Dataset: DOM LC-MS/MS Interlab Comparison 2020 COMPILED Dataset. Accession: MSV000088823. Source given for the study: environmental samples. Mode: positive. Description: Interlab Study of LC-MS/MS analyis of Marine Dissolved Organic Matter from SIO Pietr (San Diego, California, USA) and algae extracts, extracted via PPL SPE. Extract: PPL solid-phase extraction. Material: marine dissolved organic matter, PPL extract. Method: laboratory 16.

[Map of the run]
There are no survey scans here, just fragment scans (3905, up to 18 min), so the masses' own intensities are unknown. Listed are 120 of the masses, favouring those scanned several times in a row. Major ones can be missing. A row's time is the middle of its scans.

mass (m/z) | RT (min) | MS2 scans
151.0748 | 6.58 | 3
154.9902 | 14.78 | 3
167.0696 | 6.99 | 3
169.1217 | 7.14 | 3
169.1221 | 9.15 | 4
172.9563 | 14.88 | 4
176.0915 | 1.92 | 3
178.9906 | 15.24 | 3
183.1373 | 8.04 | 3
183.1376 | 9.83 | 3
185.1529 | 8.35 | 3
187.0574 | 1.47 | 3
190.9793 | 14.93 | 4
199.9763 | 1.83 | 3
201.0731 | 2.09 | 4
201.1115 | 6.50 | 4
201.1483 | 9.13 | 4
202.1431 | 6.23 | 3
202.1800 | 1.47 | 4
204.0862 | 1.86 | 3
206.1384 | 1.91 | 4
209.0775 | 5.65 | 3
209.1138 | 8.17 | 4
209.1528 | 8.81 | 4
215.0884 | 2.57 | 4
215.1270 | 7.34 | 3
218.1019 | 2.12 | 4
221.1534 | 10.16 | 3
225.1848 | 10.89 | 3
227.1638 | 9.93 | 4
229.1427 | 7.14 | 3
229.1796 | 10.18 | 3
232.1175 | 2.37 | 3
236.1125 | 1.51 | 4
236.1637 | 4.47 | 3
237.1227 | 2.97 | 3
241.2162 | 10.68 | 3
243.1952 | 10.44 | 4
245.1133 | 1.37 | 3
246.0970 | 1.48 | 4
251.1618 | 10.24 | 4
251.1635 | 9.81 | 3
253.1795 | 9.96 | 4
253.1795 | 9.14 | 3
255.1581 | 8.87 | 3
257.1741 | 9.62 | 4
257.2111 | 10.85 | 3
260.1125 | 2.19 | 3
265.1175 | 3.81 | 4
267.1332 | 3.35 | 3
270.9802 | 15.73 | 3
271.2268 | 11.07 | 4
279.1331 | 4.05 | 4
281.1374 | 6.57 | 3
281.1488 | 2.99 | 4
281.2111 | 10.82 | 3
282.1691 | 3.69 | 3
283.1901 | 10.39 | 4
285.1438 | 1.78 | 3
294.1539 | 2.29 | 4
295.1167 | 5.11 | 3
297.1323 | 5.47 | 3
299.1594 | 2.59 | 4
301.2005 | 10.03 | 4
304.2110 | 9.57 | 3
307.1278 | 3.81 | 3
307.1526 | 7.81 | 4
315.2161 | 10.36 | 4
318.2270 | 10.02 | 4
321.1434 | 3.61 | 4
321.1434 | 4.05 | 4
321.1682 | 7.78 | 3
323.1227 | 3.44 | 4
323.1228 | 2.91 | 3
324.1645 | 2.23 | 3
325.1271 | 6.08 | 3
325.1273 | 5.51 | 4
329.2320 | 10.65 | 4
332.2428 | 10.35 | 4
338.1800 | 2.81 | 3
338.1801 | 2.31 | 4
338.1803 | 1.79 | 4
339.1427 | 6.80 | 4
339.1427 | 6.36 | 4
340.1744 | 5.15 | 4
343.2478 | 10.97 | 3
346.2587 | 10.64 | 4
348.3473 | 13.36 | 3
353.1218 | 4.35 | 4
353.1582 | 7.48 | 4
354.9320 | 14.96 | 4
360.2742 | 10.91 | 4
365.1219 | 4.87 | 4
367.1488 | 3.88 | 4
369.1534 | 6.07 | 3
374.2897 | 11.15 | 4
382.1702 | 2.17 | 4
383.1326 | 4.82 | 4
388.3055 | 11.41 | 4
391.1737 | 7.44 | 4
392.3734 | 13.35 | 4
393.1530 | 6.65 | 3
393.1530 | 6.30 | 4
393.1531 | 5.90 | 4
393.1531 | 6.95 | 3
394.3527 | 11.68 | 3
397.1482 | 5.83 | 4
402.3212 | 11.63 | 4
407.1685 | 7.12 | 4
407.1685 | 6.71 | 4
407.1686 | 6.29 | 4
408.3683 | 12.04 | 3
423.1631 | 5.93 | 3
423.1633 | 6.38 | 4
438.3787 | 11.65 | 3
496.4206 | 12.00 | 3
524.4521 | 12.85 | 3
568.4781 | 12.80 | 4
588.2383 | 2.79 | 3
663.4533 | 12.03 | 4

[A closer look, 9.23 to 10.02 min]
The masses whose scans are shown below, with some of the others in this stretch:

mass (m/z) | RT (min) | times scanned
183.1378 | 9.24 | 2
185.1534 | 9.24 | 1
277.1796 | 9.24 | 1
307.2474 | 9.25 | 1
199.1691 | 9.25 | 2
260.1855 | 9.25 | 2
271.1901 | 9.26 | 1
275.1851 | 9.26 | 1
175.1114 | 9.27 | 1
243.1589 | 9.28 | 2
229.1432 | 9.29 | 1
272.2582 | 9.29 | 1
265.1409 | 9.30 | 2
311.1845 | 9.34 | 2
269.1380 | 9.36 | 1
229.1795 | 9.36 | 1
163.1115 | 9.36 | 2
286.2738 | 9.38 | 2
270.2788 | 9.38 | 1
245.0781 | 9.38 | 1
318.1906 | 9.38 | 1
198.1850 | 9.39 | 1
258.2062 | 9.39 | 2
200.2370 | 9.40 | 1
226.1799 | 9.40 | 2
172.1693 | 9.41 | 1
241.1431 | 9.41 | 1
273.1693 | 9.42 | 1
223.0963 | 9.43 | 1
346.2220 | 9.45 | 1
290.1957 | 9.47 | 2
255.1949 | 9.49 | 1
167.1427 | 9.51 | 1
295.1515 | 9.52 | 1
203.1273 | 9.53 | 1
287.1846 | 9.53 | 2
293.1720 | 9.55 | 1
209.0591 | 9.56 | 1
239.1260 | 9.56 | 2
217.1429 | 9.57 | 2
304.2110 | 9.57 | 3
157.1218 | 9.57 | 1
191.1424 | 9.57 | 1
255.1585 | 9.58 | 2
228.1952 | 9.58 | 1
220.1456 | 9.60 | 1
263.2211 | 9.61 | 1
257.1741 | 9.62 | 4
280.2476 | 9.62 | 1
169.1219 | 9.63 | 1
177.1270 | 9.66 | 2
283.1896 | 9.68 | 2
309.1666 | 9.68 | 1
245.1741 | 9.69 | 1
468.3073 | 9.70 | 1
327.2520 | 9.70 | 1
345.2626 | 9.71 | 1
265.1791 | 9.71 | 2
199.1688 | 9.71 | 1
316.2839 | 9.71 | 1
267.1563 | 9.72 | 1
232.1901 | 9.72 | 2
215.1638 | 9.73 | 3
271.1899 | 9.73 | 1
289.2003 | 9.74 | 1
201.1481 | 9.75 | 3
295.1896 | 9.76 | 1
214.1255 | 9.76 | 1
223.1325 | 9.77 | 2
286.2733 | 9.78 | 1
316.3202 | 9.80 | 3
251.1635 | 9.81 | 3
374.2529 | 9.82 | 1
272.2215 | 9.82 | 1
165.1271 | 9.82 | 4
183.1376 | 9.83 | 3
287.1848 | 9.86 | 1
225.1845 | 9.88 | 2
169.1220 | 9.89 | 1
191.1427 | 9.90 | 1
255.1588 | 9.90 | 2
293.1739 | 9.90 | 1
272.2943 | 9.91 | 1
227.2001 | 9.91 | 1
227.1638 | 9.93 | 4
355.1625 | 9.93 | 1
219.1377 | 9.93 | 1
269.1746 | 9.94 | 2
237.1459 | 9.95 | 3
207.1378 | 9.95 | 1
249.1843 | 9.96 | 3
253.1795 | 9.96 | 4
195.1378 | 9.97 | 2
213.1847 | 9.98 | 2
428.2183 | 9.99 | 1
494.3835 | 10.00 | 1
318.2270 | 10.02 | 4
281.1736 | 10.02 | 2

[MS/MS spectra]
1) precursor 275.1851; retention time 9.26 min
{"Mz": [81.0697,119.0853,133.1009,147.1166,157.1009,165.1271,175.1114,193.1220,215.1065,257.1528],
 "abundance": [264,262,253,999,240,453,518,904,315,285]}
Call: C14H27O5+; most likely C14H26O5 as [M+H]+. No structure assigned. Estimated probability 0.90.
Annotated peaks:
- 193.1220 C12H17O2+
- 175.1114 C12H15O+
- 165.1271 C11H17O+
- 157.1009 C12H13+
- 147.1166 C11H15+
- 133.1009 C10H13+
- 119.0853 C9H11+
- 81.0697 C6H9+

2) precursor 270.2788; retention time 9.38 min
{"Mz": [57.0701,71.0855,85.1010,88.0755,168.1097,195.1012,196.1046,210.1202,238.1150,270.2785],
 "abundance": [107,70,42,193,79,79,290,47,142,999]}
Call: Tentative composition C17H36NO+. A better scan would help confirm this.

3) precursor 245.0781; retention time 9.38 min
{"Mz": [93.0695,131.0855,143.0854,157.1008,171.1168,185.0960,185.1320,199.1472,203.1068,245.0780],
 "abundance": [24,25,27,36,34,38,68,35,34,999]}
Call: Tentative composition C12H14NaO4+.

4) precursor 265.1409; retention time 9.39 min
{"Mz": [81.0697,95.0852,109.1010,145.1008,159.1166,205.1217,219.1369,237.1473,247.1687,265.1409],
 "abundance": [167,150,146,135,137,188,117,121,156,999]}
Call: Tentative composition C15H21O4+. May be an in-source fragment. Estimated probability 0.90.
Annotated peaks:
- 265.1409 C15H21O4+ precursor
- 237.1473 C14H21O3+ loss of CO
- 219.1369 C14H19O2+ loss of CH2O2
- 205.1217 C13H17O2+ loss of C2H4O2
- 159.1166 C12H15+
- 145.1008 C11H13+
- 109.1010 C8H13+
- 95.0852 C7H11+
- 81.0697 C6H9+

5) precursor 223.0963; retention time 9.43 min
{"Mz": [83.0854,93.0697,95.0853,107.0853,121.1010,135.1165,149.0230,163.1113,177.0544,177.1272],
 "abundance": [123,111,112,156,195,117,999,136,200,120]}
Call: [M+H]+ of C12H14O4; a weak lead is Diethyl phthalate, CCOC(=O)c1ccccc1C(=O)OCC or something close to it. Estimated probability 0.59.
Structure candidates for C12H14O4 [M+H]+, most likely first:
- Diethyl phthalate, CCOC(=O)c1ccccc1C(=O)OCC, p=0.23
- not listed, p=0.77
Annotated peaks:
- 177.0544 C10H9O3+ loss of C2H6O
- 149.0230 C8H5O3+ loss of C4H10O
- 135.1165 C10H15+ loss of C2O4
- 121.1010 C9H13+
- 107.0853 C8H11+
- 95.0853 C7H11+
- 93.0697 C7H9+
- 83.0854 C6H11+

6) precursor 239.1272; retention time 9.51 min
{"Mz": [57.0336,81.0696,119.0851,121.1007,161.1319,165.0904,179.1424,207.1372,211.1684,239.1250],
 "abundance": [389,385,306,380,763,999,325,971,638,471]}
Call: Tentative composition C13H19O4+. A better scan would help confirm this. Estimated probability 0.89.
Annotated peaks:
- 239.1250 C13H19O4+ precursor
- 165.0904 C10H13O2+ loss of C3H6O2
- 161.1319 C12H17+ loss of CH2O4
- 121.1007 C9H13+
- 119.0851 C9H11+
- 81.0696 C6H9+
- 57.0336 C3H5O+

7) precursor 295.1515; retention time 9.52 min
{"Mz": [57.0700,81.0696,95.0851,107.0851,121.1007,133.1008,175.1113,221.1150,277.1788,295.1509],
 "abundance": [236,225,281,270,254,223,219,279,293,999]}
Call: Tentative composition C16H23O5+. A better scan would help confirm this. Estimated probability 0.62.
Annotated peaks:
- 295.1509 C16H23O5+ precursor
- 175.1113 C12H15O+
- 133.1008 C10H13+
- 121.1007 C9H13+
- 107.0851 C8H11+
- 95.0851 C7H11+
- 81.0696 C6H9+
- 57.0700 C4H9+

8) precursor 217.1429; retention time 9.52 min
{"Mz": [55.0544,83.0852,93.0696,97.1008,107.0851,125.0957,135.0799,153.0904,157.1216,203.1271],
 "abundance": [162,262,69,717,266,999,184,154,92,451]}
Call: Likely Dimethyl azelate, COC(=O)CCCCCCCC(=O)OC (C11H20O4, [M+H]+). Estimated probability 0.71. Likely class: Fatty Acyls.
Structure candidates for C11H20O4 [M+H]+, most likely first:
- Dimethyl azelate, COC(=O)CCCCCCCC(=O)OC, p=0.71
- 10-Methoxy-10-oxodecanoic acid, COC(=O)CCCCCCCCC(=O)O, p=0.04
- not listed, p=0.25
Annotated peaks:
- 203.1271 C10H19O4+ loss of CH2
- 157.1216 C9H17O2+ loss of C2H4O2
- 153.0904 C9H13O2+
- 135.0799 C9H11O+
- 125.0957 C8H13O+ loss of C3H8O3
- 107.0851 C8H11+
- 97.1008 C7H13+
- 93.0696 C7H9+
- 83.0852 C6H11+
- 55.0544 C4H7+

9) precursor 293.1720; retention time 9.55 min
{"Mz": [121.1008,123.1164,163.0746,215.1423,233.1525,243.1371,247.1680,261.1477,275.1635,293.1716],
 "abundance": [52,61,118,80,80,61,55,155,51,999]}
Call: Low-mass fragments fit 123.1164 C9H15+, 121.1008 C9H13+. No formula scored well. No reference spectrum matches.

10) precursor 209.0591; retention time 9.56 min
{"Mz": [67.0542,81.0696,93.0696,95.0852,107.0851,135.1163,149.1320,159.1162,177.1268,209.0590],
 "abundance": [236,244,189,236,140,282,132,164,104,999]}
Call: Low-mass fragments fit 95.0852 C7H11+, 81.0696 C6H9+, 67.0542 C5H7+. No formula scored well. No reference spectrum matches.

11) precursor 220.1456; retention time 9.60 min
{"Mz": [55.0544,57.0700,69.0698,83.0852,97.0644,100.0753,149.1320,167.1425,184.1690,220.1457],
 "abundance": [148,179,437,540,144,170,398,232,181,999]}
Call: Precursor loses HCl to 184.1690. Low-mass fragments fit 149.1320 C11H17+, 83.0852 C6H11+, 69.0698 C5H9+, 57.0700 C4H9+, 55.0544 C4H7+. No formula scored well. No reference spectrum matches.

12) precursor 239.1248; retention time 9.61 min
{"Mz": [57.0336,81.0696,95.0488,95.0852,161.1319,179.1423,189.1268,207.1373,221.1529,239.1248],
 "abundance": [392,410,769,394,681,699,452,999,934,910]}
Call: Tentative composition C11H20NaO4+. Estimated probability 0.88.
Annotated peaks:
- 239.1248 C11H20NaO4+ precursor
- 95.0852 C7H11+
- 95.0488 C6H7O+
- 81.0696 C6H9+
- 57.0336 C3H5O+

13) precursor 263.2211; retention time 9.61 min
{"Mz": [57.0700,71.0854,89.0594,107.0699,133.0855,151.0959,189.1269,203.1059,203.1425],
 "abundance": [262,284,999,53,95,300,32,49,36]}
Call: [M+H]+ of C14H30O4; a weak lead is 2-[2-(2-octoxyethoxy)ethoxy]ethanol, CCCCCCCCOCCOCCOCCO or something close to it. Estimated probability 0.51. Likely class: Organooxygen compounds.
Structure candidates for C14H30O4 [M+H]+, most likely first:
- 2-[2-(2-octoxyethoxy)ethoxy]ethanol, CCCCCCCCOCCOCCOCCO, p=0.37
- not listed, p=0.63
Annotated peaks:
- 151.0959 C6H15O4+
- 107.0699 C4H11O3+
- 71.0854 C5H11+
- 57.0700 C4H9+

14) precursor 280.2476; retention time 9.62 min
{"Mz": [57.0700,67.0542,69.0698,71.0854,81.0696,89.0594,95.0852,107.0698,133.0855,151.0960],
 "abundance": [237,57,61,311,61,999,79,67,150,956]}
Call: Appears at about the same time as scan 13, and together they fit one molecule, C14H30O4, as [M+H]+ there and [M+NH4]+ here. Tentatively 2-[2-(2-octoxyethoxy)ethoxy]ethanol, CCCCCCCCOCCOCCOCCO (C14H30O4, [M+NH4]+). Estimated probability 0.57. Likely class: Organooxygen compounds.
Structure candidates for C14H30O4 [M+NH4]+, most likely first:
- 2-[2-(2-octoxyethoxy)ethoxy]ethanol, CCCCCCCCOCCOCCOCCO, p=0.57
- 2-[2-[2-(2-ethylhexoxy)ethoxy]ethoxy]ethanol, CCCCC(CC)COCCOCCOCCO, p=0.03
- not listed, p=0.40
Annotated peaks:
- 151.0960 C6H15O4+
- 107.0698 C4H11O3+
- 95.0852 C7H11+
- 81.0696 C6H9+
- 71.0854 C5H11+
- 69.0698 C5H9+
- 67.0542 C5H7+
- 57.0700 C4H9+

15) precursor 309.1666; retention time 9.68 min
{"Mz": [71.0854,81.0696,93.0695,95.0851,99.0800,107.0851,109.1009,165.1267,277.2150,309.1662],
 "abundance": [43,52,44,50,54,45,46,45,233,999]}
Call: Low-mass fragments fit 109.1009 C8H13+, 107.0851 C8H11+, 95.0851 C7H11+, 93.0695 C7H9+, 81.0696 C6H9+, 71.0854 C5H11+. No formula scored well. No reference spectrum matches.

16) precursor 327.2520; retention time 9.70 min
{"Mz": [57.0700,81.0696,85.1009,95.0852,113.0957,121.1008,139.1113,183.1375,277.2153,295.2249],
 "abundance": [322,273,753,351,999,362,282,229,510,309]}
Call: Tentative composition C19H35O4+. A better scan would help confirm this. Estimated probability 0.83.
Annotated peaks:
- 295.2249 C18H31O3+ loss of CH4O
- 277.2153 C18H29O2+
- 183.1375 C11H19O2+
- 139.1113 C9H15O+
- 121.1008 C9H13+
- 113.0957 C7H13O+
- 95.0852 C7H11+
- 85.1009 C6H13+
- 81.0696 C6H9+
- 57.0700 C4H9+

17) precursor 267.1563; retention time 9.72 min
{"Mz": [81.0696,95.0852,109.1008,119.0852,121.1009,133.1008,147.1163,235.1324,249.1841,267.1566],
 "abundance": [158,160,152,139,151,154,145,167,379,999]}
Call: Ion formula C13H24NaO4+; adduct and structure open. This ion alone may not settle the call. Estimated probability 0.98.
Annotated peaks:
- 267.1566 C13H24NaO4+ precursor
- 147.1163 C11H15+
- 133.1008 C10H13+
- 121.1009 C9H13+
- 119.0852 C9H11+
- 109.1008 C8H13+
- 95.0852 C7H11+
- 81.0696 C6H9+

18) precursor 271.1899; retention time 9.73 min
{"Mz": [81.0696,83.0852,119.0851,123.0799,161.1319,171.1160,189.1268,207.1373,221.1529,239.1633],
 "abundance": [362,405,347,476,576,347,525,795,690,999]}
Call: C15H27O4+; most likely C15H26O4 as [M+H]+. No structure assigned. Estimated probability 0.86.
Annotated peaks:
- 239.1633 C14H23O3+ loss of CH4O
- 221.1529 C14H21O2+
- 207.1373 C13H19O2+
- 189.1268 C13H17O+
- 171.1160 C13H15+
- 161.1319 C12H17+
- 123.0799 C8H11O+
- 119.0851 C9H11+
- 83.0852 C6H11+
- 81.0696 C6H9+

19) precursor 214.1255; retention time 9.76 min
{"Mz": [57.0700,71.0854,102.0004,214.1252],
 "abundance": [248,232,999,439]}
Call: Likely Octhilinone, CCCCCCCCn1sccc1=O (C11H19NOS, [M+H]+). Estimated probability 0.73.
Structure candidates for C11H19NOS [M+H]+, most likely first:
- Octhilinone, CCCCCCCCn1sccc1=O, p=0.73
- not listed, p=0.27
Annotated peaks:
- 214.1252 C11H20NOS+ precursor
- 102.0004 C3H4NOS+
- 71.0854 C5H11+
- 57.0700 C4H9+

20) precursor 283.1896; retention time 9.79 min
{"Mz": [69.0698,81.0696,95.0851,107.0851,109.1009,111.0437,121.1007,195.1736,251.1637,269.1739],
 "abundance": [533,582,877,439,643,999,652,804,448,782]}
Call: C16H27O4+; most likely C16H26O4 as [M+H]+. No structure assigned. Estimated probability 0.85.
Annotated peaks:
- 269.1739 C15H25O4+ loss of CH2
- 251.1637 C15H23O3+ loss of CH4O
- 195.1736 C13H23O+ loss of C3H4O3
- 121.1007 C9H13+
- 111.0437 C6H7O2+
- 109.1009 C8H13+
- 107.0851 C8H11+
- 95.0851 C7H11+
- 81.0696 C6H9+
- 69.0698 C5H9+

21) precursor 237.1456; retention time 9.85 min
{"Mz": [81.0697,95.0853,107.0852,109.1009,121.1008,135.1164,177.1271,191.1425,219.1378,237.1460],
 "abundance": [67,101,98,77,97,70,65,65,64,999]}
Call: Tentative composition C12H22NaO3+. A better scan would help confirm this. Estimated probability 0.77.
Annotated peaks:
- 237.1460 C12H22NaO3+ precursor
- 177.1271 C12H17O+
- 135.1164 C10H15+
- 121.1008 C9H13+
- 109.1009 C8H13+
- 107.0852 C8H11+
- 95.0853 C7H11+
- 81.0697 C6H9+

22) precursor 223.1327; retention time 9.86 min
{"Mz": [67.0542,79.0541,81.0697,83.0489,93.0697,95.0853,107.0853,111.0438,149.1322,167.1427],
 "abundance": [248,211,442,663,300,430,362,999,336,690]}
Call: Ion formula C13H19O3+; adduct and structure open. May be an in-source fragment. Estimated probability 1.00.
Annotated peaks:
- 167.1427 C11H19O+ loss of C2O2
- 149.1322 C11H17+ loss of C2H2O3
- 111.0438 C6H7O2+
- 107.0853 C8H11+
- 95.0853 C7H11+
- 93.0697 C7H9+
- 83.0489 C5H7O+
- 81.0697 C6H9+
- 79.0541 C6H7+
- 67.0542 C5H7+

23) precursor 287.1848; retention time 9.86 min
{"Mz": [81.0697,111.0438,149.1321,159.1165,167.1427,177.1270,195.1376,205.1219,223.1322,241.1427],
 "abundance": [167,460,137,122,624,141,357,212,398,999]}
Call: C15H27O5+; most likely C15H26O5 as [M+H]+. No structure assigned. Estimated probability 0.99.
Annotated peaks:
- 241.1427 C13H21O4+ loss of C2H6O
- 223.1322 C13H19O3+
- 205.1219 C13H17O2+
- 195.1376 C12H19O2+ loss of C3H8O3
- 177.1270 C12H17O+
- 167.1427 C11H19O+
- 159.1165 C12H15+
- 149.1321 C11H17+
- 111.0438 C6H7O2+
- 81.0697 C6H9+

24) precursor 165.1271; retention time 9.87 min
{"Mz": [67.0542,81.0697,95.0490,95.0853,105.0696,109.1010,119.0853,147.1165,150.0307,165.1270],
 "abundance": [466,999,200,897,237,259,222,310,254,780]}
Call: Ion formula C11H17O+; adduct and structure open. Estimated probability 1.00.
Annotated peaks:
- 165.1270 C11H17O+ precursor
- 147.1165 C11H15+ loss of H2O
- 119.0853 C9H11+ loss of C2H6O
- 109.1010 C8H13+ loss of C3H4O
- 105.0696 C8H9+ loss of C3H8O
- 95.0853 C7H11+ loss of C4H6O
- 95.0490 C6H7O+ loss of C5H10
- 81.0697 C6H9+ loss of C5H8O
- 67.0542 C5H7+ loss of C6H10O

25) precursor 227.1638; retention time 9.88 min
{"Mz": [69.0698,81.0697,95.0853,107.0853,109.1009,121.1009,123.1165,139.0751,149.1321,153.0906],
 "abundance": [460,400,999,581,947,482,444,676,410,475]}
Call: Ion formula C13H23O3+; adduct and structure open. Estimated probability 1.00.
Annotated peaks:
- 153.0906 C9H13O2+ loss of C4H10O
- 149.1321 C11H17+ loss of C2H6O3
- 139.0751 C8H11O2+ loss of C5H12O
- 123.1165 C9H15+
- 121.1009 C9H13+
- 109.1009 C8H13+
- 107.0853 C8H11+
- 95.0853 C7H11+
- 81.0697 C6H9+
- 69.0698 C5H9+

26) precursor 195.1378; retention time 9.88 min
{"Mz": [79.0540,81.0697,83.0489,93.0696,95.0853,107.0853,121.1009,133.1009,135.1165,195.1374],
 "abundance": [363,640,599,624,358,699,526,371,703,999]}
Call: Ion formula C12H19O2+; adduct and structure open. May be an in-source fragment. Estimated probability 1.00.
Annotated peaks:
- 195.1374 C12H19O2+ precursor
- 135.1165 C10H15+ loss of C2H4O2
- 133.1009 C10H13+ loss of C2H6O2
- 121.1009 C9H13+ loss of C3H6O2
- 107.0853 C8H11+ loss of C4H8O2
- 95.0853 C7H11+
- 93.0696 C7H9+
- 83.0489 C5H7O+
- 81.0697 C6H9+
- 79.0540 C6H7+

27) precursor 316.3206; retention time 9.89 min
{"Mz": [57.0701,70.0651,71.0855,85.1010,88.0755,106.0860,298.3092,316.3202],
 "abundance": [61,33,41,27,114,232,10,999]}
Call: Ion formula C19H42NO2+; adduct and structure open. Estimated probability 1.00.
Annotated peaks:
- 316.3202 C19H42NO2+ precursor
- 298.3092 C19H40NO+ loss of H2O
- 85.1010 C6H13+
- 71.0855 C5H11+
- 57.0701 C4H9+

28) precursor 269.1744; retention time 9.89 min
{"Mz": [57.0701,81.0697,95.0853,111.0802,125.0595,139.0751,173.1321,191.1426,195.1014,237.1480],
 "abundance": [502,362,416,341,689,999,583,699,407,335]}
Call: Ion formula C15H25O4+; adduct and structure open. Estimated probability 1.00.
Annotated peaks:
- 237.1480 C14H21O3+ loss of CH4O
- 195.1014 C11H15O3+ loss of C4H10O
- 191.1426 C13H19O+ loss of C2H6O3
- 173.1321 C13H17+
- 139.0751 C8H11O2+
- 125.0595 C7H9O2+
- 111.0802 C7H11O+
- 95.0853 C7H11+
- 81.0697 C6H9+
- 57.0701 C4H9+

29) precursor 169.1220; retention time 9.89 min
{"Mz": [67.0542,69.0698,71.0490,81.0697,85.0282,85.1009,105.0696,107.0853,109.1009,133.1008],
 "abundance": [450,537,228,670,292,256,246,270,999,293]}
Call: Ion formula C10H17O2+; adduct and structure open. Estimated probability 1.00.
Annotated peaks:
- 133.1008 C10H13+ loss of 2 H2O
- 109.1009 C8H13+ loss of C2H4O2
- 107.0853 C8H11+ loss of C2H6O2
- 105.0696 C8H9+
- 85.1009 C6H13+ loss of C4H4O2
- 85.0282 C4H5O2+ loss of C6H12
- 81.0697 C6H9+ loss of C4H8O2
- 71.0490 C4H7O+ loss of C6H10O
- 69.0698 C5H9+
- 67.0542 C5H7+

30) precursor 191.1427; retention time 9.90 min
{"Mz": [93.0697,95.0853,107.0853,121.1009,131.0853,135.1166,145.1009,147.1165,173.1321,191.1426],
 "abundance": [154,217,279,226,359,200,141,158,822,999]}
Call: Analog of b-Caryophyllene oxide (C=C1CCC2OC2(C)CCC2C1CC2(C)C); mass difference -30.0470, -C2H6. So [M+H]+ of C13H18O. The link is tentative.
Annotated peaks:
- 191.1426 C13H19O+ precursor
- 173.1321 C13H17+ loss of H2O
- 147.1165 C11H15+ loss of C2H4O
- 145.1009 C11H13+ loss of C2H6O
- 135.1166 C10H15+ loss of C3H4O
- 131.0853 C10H11+ loss of C3H8O
- 121.1009 C9H13+ loss of C4H6O
- 107.0853 C8H11+ loss of C5H8O
- 95.0853 C7H11+ loss of C6H8O
- 93.0697 C7H9+ loss of C6H10O

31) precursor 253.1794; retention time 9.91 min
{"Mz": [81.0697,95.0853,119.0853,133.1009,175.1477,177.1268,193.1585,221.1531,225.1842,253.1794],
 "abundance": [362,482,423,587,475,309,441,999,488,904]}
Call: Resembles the [M+H]+ spectrum of Methyl jasmonate (CCC=CCC1C(=O)CCC1CC(=O)OC, m/z 225.1485); the precursor differs by +C2H4. That gives C15H24O3 ([M+H]+). The link is tentative.
Annotated peaks:
- 253.1794 C15H25O3+ precursor
- 221.1531 C14H21O2+ loss of CH4O
- 193.1585 C13H21O+ loss of C2H4O2
- 177.1268 C12H17O+ loss of C3H8O2
- 175.1477 C13H19+ loss of C2H6O3
- 133.1009 C10H13+
- 119.0853 C9H11+
- 95.0853 C7H11+
- 81.0697 C6H9+

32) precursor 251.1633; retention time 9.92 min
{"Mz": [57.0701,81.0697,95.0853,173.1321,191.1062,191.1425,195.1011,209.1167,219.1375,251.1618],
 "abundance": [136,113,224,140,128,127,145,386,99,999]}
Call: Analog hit: 2-Methyl-6-methylidene-9-propan-2-yl-11-oxatricyclo[6.2.1.01,5]undecan-8-ol | C=C1CC2(O)OC3(CC2C(C)C)C(C)CCC13 | [M+H-H2O]+ | delta +31.9898 | +O2. That gives C15H23O3+. The scaffold is a hypothesis.
Annotated peaks:
- 251.1618 C15H23O3+ precursor
- 209.1167 C12H17O3+ loss of C3H6
- 195.1011 C11H15O3+ loss of C4H8
- 191.1425 C13H19O+ loss of C2H4O2
- 191.1062 C12H15O2+ loss of C3H8O
- 173.1321 C13H17+ loss of C2H6O3
- 95.0853 C7H11+
- 81.0697 C6H9+
- 57.0701 C4H9+

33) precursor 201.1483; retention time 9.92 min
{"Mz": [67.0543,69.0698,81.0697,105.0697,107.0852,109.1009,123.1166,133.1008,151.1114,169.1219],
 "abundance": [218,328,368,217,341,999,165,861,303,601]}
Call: C11H21O3+; most likely C11H20O3 as [M+H]+. No structure assigned. Estimated probability 0.94.
Annotated peaks:
- 169.1219 C10H17O2+ loss of CH4O
- 151.1114 C10H15O+
- 133.1008 C10H13+
- 123.1166 C9H15+ loss of C2H6O3
- 109.1009 C8H13+ loss of C3H8O3
- 107.0852 C8H11+
- 105.0697 C8H9+
- 81.0697 C6H9+
- 69.0698 C5H9+
- 67.0543 C5H7+

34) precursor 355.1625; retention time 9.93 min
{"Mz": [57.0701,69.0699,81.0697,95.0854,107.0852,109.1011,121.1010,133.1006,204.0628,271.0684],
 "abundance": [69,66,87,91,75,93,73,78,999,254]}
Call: Likely Isoxaben, CCC(C)(CC)c1cc(NC(=O)c2c(OC)cccc2OC)on1 (C18H24N2O4, [M+Na]+). Estimated probability 0.72. Likely class: Benzene and substituted derivatives.
Structure candidates for C18H24N2O4 [M+Na]+, most likely first:
- Isoxaben, CCC(C)(CC)c1cc(NC(=O)c2c(OC)cccc2OC)on1, p=0.72
- 10-(2-cyanoprop-2-enoyloxy)decyl 2-cyanoprop-2-enoate, C=C(C#N)C(=O)OCCCCCCCCCCOC(=O)C(=C)C#N, p=0.03
- not listed, p=0.25
Annotated peaks:
- 271.0684 C12H12N2NaO4+ loss of C6H12
- 204.0628 C9H11NNaO3+
- 133.1006 C10H13+
- 121.1010 C9H13+
- 109.1011 C8H13+
- 107.0852 C8H11+
- 95.0854 C7H11+
- 81.0697 C6H9+
- 69.0699 C5H9+
- 57.0701 C4H9+

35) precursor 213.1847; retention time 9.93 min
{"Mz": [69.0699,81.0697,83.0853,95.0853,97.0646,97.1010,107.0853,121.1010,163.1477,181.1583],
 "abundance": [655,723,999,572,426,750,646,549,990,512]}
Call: Ion formula C13H25O2+; adduct and structure open. Estimated probability 1.00.
Structure candidates for C13H26O3 [M+H-H2O]+, most likely first:
- methyl 5-hydroxydodecanoate, CCCCCCCC(O)CCCC(=O)OC, p=0.07
- methyl 10-hydroxydodecanoate, CCC(O)CCCCCCCCC(=O)OC, p=0.05
- methyl 4-hydroxydodecanoate, CCCCCCCCC(O)CCC(=O)OC, p=0.03
- not listed, p=0.85
Annotated peaks:
- 181.1583 C12H21O+ loss of CH4O
- 163.1477 C12H19+
- 107.0853 C8H11+
- 97.1010 C7H13+
- 97.0646 C6H9O+
- 95.0853 C7H11+
- 83.0853 C6H11+
- 81.0697 C6H9+
- 69.0699 C5H9+

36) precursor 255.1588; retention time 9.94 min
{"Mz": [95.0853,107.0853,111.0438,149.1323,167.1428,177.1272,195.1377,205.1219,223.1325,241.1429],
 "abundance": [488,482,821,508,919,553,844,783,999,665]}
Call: Ion formula C14H23O4+; adduct and structure open. Estimated probability 0.99.
Annotated peaks:
- 241.1429 C13H21O4+ loss of CH2
- 223.1325 C13H19O3+ loss of CH4O
- 205.1219 C13H17O2+
- 195.1377 C12H19O2+ loss of C2H4O2
- 177.1272 C12H17O+ loss of C2H6O3
- 167.1428 C11H19O+ loss of C3H4O3
- 149.1323 C11H17+
- 111.0438 C6H7O2+
- 107.0853 C8H11+
- 95.0853 C7H11+

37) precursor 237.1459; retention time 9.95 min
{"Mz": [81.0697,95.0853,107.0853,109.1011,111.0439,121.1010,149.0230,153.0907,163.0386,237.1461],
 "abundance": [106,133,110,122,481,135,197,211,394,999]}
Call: Ion formula C12H22NaO3+; adduct and structure open. Estimated probability 0.91.
Annotated peaks:
- 237.1461 C12H22NaO3+ precursor
- 153.0907 C9H13O2+
- 121.1010 C9H13+
- 111.0439 C6H7O2+
- 109.1011 C8H13+
- 107.0853 C8H11+
- 95.0853 C7H11+
- 81.0697 C6H9+

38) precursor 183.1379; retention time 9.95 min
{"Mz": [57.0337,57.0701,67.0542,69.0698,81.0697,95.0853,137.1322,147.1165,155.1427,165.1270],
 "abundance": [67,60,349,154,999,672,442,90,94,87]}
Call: C11H19O2+; most likely C11H18O2 as [M+H]+. No structure assigned. Estimated probability 0.84.
Annotated peaks:
- 165.1270 C11H17O+ loss of H2O
- 155.1427 C10H19O+ loss of CO
- 147.1165 C11H15+ loss of 2 H2O
- 137.1322 C10H17+ loss of CH2O2
- 95.0853 C7H11+ loss of C4H8O2
- 81.0697 C6H9+
- 69.0698 C5H9+
- 67.0542 C5H7+
- 57.0701 C4H9+
- 57.0337 C3H5O+

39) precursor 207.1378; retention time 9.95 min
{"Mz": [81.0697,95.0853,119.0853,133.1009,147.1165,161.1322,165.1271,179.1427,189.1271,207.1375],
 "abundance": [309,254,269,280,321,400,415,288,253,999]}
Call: Ion formula C13H19O2+; adduct and structure open. Estimated probability 1.00.
Annotated peaks:
- 207.1375 C13H19O2+ precursor
- 189.1271 C13H17O+ loss of H2O
- 179.1427 C12H19O+ loss of CO
- 165.1271 C11H17O+ loss of C2H2O
- 161.1322 C12H17+ loss of CH2O2
- 147.1165 C11H15+ loss of C2H4O2
- 133.1009 C10H13+ loss of C3H6O2
- 119.0853 C9H11+ loss of C4H8O2
- 95.0853 C7H11+
- 81.0697 C6H9+

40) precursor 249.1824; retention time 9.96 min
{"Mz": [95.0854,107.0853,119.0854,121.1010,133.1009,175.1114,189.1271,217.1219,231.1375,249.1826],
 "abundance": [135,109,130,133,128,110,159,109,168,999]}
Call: Tentative composition C14H26NaO2+. Estimated probability 0.75.
Annotated peaks:
- 249.1826 C14H26NaO2+ precursor
- 133.1009 C10H13+
- 121.1010 C9H13+
- 119.0854 C9H11+
- 107.0853 C8H11+
- 95.0854 C7H11+

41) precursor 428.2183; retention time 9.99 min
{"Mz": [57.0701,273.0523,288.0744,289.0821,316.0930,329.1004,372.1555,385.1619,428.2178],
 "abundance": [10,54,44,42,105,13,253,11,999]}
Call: Precursor loses C4H8 to 372.1555. Tentative formulas, best first: C24H34N3S2+, score 0.14. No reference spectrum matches.

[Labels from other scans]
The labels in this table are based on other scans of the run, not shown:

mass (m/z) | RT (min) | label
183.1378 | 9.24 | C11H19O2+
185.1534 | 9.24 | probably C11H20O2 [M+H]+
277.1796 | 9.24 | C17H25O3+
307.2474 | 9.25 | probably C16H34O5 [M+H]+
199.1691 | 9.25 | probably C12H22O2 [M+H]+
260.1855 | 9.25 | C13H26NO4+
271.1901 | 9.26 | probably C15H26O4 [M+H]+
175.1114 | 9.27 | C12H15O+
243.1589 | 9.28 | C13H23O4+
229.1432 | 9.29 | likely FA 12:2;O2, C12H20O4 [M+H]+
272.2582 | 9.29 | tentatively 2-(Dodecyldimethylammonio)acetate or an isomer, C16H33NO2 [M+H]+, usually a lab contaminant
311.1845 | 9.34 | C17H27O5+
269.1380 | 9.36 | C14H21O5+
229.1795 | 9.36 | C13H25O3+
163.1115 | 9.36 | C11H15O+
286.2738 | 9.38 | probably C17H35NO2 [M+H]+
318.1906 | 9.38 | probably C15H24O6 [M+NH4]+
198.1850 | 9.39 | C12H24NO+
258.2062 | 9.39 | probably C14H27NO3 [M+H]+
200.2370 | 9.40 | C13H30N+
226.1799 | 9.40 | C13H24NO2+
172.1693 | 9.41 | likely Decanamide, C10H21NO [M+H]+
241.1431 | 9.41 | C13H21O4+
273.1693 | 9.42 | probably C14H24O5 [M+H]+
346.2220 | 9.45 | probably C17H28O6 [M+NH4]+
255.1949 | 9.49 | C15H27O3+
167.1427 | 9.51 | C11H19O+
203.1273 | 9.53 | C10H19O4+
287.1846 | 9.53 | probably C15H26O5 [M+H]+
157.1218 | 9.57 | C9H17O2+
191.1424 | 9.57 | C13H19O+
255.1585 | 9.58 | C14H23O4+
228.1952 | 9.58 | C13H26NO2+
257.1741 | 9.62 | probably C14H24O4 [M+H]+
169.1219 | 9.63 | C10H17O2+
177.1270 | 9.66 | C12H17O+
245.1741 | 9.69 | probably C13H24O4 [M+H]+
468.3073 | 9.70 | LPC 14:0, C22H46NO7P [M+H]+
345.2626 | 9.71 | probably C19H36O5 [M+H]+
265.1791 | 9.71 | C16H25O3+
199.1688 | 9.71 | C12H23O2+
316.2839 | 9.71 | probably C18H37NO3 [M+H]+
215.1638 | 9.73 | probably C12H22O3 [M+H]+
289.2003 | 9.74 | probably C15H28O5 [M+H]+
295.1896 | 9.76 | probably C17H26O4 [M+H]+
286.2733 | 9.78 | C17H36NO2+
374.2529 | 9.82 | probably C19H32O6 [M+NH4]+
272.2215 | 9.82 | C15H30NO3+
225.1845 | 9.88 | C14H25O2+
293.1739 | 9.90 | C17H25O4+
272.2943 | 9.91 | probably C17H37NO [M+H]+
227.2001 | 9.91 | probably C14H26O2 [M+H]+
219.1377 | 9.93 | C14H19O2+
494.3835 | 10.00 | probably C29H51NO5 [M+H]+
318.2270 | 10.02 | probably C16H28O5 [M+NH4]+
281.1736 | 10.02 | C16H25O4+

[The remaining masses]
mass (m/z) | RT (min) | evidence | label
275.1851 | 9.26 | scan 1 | probably C14H26O5 [M+H]+
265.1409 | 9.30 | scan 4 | tentatively C15H21O4+
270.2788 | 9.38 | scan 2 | tentatively C17H36NO+
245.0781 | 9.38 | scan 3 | tentatively C12H14NaO4+
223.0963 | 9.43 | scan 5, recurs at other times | tentatively Diethyl phthalate or an isomer, C12H14O4 [M+H]+, usually a lab contaminant (perhaps background, or a peak's tail)
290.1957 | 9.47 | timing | probably [M+NH4]+ of the molecule that gives 273.1693 (C14H24O5)
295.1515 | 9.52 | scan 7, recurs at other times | tentatively C16H23O5+ (perhaps background, or a peak's tail)
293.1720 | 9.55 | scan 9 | not assigned
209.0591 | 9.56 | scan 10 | not assigned
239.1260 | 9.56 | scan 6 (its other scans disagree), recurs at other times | tentatively C13H19O4+ (perhaps background, or a peak's tail)
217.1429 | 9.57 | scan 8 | likely Dimethyl azelate, C11H20O4 [M+H]+
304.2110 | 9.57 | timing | probably [M+NH4]+ of the molecule that gives 287.1846 (C15H26O5)
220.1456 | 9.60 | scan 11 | not assigned
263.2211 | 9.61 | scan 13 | tentatively 2-[2-(2-octoxyethoxy)ethoxy]ethanol or an isomer, C14H30O4 [M+H]+, usually a lab contaminant
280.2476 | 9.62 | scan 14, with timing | probably [M+NH4]+ of the molecule that gives 263.2211 (tentatively 2-[2-(2-octoxyethoxy)ethoxy]ethanol or an isomer), usually a lab contaminant
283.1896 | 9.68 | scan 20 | probably C16H26O4 [M+H]+
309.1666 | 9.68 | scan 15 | not assigned
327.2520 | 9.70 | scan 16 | tentatively C19H35O4+
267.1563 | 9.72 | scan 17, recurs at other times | probably C13H24NaO4+ (perhaps background, or a peak's tail)
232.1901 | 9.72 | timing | probably [M+NH4]+ of the molecule that gives 215.1638 (C12H22O3)
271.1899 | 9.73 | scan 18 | probably C15H26O4 [M+H]+
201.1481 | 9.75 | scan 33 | probably C11H20O3 [M+H]+
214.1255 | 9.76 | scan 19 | likely Octhilinone, C11H19NOS [M+H]+, usually a lab contaminant
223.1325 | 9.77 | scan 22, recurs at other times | C13H19O3+ (perhaps background, or a peak's tail)
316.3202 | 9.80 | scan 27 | C19H42NO2+
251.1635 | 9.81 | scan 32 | C15H23O3+
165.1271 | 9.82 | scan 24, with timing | probably [M+H-H2O]+ of the molecule that gives 183.1376 (C11H18O2)
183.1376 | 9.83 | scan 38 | probably C11H18O2 [M+H]+
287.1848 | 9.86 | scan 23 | probably C15H26O5 [M+H]+
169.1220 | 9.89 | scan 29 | C10H17O2+
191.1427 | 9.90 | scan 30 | probably C13H18O [M+H]+
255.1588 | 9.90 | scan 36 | C14H23O4+
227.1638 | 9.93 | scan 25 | C13H23O3+
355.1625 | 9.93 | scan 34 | likely Isoxaben, C18H24N2O4 [M+Na]+
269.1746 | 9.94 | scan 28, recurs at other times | C15H25O4+ (perhaps background, or a peak's tail)
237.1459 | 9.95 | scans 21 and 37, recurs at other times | tentatively C12H22NaO3+ (perhaps background, or a peak's tail)
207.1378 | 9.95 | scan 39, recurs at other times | C13H19O2+ (perhaps background, or a peak's tail)
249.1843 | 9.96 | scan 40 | tentatively C14H26NaO2+
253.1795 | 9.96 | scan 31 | probably C15H24O3 [M+H]+
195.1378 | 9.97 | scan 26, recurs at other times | C12H19O2+ (perhaps background, or a peak's tail)
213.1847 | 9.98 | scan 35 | C13H25O2+, in a PEG-type series, so probably a contaminant
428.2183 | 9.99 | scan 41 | not assigned

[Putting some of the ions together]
- At 9.42 min, 2 masses probably come from one molecule, C14H24O5: 273.1693 [M+H]+ and 290.1957 [M+NH4]+.
- At 9.53 min, 2 masses probably come from one molecule, C15H26O5: 287.1846 [M+H]+ and 304.2110 [M+NH4]+.
- At 9.61 min, 2 masses probably come from one molecule, tentatively 2-[2-(2-octoxyethoxy)ethoxy]ethanol or an isomer (C14H30O4), usually a lab contaminant: 263.2211 [M+H]+ and 280.2476 [M+NH4]+.
- At 9.73 min, 2 masses probably come from one molecule, C12H22O3: 215.1638 [M+H]+ and 232.1901 [M+NH4]+.
- At 9.83 min, 2 masses probably come from one molecule, C11H18O2: 183.1376 [M+H]+ and 165.1271 [M+H-H2O]+.